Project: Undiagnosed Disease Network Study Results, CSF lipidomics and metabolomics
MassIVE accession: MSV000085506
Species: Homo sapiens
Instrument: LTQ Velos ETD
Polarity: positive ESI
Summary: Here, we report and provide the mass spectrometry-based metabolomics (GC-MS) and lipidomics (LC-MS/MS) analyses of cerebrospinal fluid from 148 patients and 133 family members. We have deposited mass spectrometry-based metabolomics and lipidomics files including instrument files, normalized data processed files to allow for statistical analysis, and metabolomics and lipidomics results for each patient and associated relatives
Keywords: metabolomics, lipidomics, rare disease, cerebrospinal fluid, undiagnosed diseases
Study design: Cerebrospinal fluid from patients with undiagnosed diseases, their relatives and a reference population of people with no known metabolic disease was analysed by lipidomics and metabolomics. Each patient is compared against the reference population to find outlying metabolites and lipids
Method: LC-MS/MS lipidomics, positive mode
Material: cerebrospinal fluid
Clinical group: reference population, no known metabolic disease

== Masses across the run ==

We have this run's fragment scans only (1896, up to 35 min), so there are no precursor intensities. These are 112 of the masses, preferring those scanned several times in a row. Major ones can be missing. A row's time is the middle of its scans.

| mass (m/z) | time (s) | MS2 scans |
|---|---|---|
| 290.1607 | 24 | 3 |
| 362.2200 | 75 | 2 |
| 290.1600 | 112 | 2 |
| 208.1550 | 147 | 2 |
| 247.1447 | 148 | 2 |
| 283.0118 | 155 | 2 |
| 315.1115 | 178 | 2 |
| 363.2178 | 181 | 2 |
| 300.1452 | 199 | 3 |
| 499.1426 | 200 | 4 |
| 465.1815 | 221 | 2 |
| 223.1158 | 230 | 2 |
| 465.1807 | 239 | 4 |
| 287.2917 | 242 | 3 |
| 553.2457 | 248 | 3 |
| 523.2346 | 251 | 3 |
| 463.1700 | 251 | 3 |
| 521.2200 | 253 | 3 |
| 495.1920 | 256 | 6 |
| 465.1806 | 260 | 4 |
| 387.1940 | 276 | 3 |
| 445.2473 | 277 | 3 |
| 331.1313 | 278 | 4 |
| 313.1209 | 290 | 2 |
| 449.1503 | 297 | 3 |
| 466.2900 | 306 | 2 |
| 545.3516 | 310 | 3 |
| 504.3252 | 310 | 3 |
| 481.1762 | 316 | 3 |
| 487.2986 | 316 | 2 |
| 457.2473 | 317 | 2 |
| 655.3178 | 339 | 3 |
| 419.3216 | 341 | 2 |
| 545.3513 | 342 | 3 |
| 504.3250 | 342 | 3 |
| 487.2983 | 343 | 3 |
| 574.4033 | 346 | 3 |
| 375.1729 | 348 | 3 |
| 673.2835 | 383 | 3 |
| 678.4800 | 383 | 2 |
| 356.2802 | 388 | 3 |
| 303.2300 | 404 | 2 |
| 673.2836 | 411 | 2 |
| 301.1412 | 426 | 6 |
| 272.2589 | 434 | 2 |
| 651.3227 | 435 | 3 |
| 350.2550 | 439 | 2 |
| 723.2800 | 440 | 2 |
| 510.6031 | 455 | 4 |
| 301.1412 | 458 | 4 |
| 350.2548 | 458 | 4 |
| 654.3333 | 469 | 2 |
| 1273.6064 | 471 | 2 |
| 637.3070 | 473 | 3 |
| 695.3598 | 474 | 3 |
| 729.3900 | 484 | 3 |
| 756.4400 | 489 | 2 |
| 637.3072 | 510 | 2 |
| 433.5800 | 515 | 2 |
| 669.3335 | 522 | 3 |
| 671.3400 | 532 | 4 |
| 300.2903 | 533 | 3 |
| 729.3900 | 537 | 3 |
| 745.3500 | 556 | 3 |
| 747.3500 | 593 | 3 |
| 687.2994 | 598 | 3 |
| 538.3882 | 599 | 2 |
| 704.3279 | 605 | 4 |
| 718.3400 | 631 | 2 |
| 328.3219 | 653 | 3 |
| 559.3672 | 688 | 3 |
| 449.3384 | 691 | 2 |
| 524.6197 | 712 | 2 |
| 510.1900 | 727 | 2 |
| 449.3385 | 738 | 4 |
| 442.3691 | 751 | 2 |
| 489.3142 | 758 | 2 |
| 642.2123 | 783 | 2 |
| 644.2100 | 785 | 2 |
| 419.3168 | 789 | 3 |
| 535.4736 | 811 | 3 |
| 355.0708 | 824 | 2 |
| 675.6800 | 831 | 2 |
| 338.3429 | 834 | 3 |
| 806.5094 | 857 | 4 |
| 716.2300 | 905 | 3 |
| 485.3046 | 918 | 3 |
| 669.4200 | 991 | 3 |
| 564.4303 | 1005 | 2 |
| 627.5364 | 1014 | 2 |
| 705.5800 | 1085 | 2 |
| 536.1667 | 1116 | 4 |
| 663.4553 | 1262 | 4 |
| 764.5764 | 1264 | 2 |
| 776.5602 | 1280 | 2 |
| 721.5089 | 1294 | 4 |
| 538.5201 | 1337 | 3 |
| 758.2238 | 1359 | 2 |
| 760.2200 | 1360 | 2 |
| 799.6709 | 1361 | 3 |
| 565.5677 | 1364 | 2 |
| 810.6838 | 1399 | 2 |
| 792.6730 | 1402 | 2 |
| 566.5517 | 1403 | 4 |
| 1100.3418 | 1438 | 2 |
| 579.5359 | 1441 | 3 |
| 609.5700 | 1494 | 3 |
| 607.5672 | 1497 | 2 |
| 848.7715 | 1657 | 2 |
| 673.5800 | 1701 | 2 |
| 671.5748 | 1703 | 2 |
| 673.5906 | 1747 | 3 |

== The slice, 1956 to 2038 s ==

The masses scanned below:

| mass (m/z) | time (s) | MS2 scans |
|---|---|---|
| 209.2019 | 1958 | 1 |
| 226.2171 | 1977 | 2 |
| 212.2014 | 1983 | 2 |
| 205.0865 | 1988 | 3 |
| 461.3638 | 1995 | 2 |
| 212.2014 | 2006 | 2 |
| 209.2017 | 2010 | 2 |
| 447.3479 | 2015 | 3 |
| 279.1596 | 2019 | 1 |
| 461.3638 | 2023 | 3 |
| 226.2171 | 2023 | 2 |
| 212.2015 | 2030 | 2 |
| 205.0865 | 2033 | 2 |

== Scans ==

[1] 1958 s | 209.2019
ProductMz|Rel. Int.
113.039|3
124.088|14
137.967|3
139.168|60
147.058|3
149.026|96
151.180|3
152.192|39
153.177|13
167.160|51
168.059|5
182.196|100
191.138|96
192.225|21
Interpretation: Reads as siloxane background ion. A better scan would help confirm this.

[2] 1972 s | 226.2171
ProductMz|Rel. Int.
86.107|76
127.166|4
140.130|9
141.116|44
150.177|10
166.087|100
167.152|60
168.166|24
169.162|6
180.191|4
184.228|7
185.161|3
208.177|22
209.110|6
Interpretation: Ion formula probably C14H28NO+. A better scan would help confirm this. Much of the strong signal is not assigned to this ion.

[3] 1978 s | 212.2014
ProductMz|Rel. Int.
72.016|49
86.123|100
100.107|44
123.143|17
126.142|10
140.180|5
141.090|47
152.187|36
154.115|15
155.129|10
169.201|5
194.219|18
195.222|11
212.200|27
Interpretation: Ion formula probably C13H26NO+. Much of the strong signal is not assigned to this ion.

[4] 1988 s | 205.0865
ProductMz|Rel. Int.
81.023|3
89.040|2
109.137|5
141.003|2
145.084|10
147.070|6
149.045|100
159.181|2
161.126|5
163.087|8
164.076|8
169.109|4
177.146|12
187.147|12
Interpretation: Reads as siloxane background ion.

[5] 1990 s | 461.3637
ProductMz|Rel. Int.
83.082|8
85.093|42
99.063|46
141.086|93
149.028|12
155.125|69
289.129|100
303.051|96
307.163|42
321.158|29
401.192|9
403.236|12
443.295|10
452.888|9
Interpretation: Ion formula probably C29H49O4+. This ion alone may not settle the call. Much of the strong signal is not assigned to this ion.

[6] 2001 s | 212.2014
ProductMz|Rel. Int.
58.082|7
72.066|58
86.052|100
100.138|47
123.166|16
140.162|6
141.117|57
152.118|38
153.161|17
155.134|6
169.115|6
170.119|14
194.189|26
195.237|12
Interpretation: Ion formula probably C13H26NO+. Much of the strong signal is not assigned to this ion.

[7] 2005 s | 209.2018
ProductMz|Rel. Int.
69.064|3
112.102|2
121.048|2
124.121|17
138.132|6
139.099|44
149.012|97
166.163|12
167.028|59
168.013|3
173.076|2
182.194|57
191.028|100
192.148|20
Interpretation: Ion formula probably C13H25N2+. A better scan would help confirm this. Much of the strong signal is not assigned to this ion.

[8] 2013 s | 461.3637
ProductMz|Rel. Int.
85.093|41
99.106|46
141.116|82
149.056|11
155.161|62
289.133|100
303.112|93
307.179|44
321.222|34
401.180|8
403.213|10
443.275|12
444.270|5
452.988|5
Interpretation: Ion formula probably C29H49O4+. This ion alone may not settle the call. Much of the strong signal is not assigned to this ion.

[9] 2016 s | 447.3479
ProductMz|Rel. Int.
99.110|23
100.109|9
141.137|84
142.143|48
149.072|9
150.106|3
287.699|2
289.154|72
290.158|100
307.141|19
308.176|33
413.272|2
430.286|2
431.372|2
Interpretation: Ion formula probably C28H47O4+. A better scan would help confirm this. Much of the strong signal is not assigned to this ion.

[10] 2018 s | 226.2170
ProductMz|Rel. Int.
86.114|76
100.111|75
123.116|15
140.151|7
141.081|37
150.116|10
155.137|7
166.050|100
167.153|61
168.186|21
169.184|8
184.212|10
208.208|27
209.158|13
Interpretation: Ion formula probably C14H28NO+. Much of the strong signal is not assigned to this ion.

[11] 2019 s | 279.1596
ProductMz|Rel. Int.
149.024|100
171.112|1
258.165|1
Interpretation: Ion C16H23O4+, likely [M+H]+ of C16H22O4; structure open.
Peak assignments: 149.024: C8H5O3+
Structure candidates for C16H22O4 [M+H]+, most likely first: Dibutyl phthalate, CCCCOC(=O)c1ccccc1C(=O)OCCCC: 30%; Diisobutyl phthalate, CC(C)COC(=O)c1ccccc1C(=O)OCC(C)C: 5%; Octyl hydrogen phthalate, CCCCCCCCOC(=O)c1ccccc1C(=O)O: 5%; something else: 60%

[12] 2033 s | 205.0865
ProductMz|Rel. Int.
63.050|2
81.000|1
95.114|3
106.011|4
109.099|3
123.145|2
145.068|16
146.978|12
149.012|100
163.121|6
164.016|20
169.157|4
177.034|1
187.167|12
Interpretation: Ion formula probably C12H13O3+. A better scan would help confirm this. Much of the strong signal is not assigned to this ion.

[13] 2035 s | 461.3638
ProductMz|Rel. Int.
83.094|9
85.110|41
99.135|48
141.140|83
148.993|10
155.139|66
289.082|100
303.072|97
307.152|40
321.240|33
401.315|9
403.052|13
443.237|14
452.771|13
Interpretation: Ion formula probably C29H49O4+. This ion alone may not settle the call. Much of the strong signal is not assigned to this ion.

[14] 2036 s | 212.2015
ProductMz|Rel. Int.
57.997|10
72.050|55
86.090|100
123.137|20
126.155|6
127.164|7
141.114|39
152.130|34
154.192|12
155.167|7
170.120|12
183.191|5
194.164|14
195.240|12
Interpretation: Ion formula probably C13H26NO+. A better scan would help confirm this. Much of the strong signal is not assigned to this ion.

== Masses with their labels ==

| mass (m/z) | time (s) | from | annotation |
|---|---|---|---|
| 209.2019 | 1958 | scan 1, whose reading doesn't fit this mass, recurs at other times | unknown (perhaps background, or a peak's tail) |
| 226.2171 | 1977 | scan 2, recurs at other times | tentatively C14H28NO+ (the spectrum may be mixed) (perhaps background, or a peak's tail) |
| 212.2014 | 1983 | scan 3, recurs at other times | tentatively C13H26NO+ (the spectrum may be mixed) (perhaps background, or a peak's tail) |
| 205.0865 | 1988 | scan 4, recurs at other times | probably a siloxane background ion (perhaps background, or a peak's tail) |
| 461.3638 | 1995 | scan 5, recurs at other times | tentatively C29H49O4+ (the spectrum may be mixed) (perhaps background, or a peak's tail) |
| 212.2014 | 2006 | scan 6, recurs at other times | tentatively C13H26NO+ (the spectrum may be mixed) (perhaps background, or a peak's tail) |
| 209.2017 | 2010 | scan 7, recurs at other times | tentatively C13H25N2+ (the spectrum may be mixed) (perhaps background, or a peak's tail) |
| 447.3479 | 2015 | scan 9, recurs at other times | tentatively C28H47O4+ (the spectrum may be mixed) (perhaps background, or a peak's tail) |
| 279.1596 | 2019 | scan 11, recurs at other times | probably C16H22O4 [M+H]+ (perhaps background, or a peak's tail) |
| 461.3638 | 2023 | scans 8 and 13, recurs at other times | tentatively C29H49O4+ (the spectrum may be mixed) (perhaps background, or a peak's tail) |
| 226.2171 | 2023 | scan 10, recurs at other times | tentatively C14H28NO+ (the spectrum may be mixed) (perhaps background, or a peak's tail) |
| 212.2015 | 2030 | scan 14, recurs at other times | tentatively C13H26NO+ (the spectrum may be mixed) (perhaps background, or a peak's tail) |
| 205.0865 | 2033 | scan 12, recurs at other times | tentatively C12H13O3+ (the spectrum may be mixed) (perhaps background, or a peak's tail) |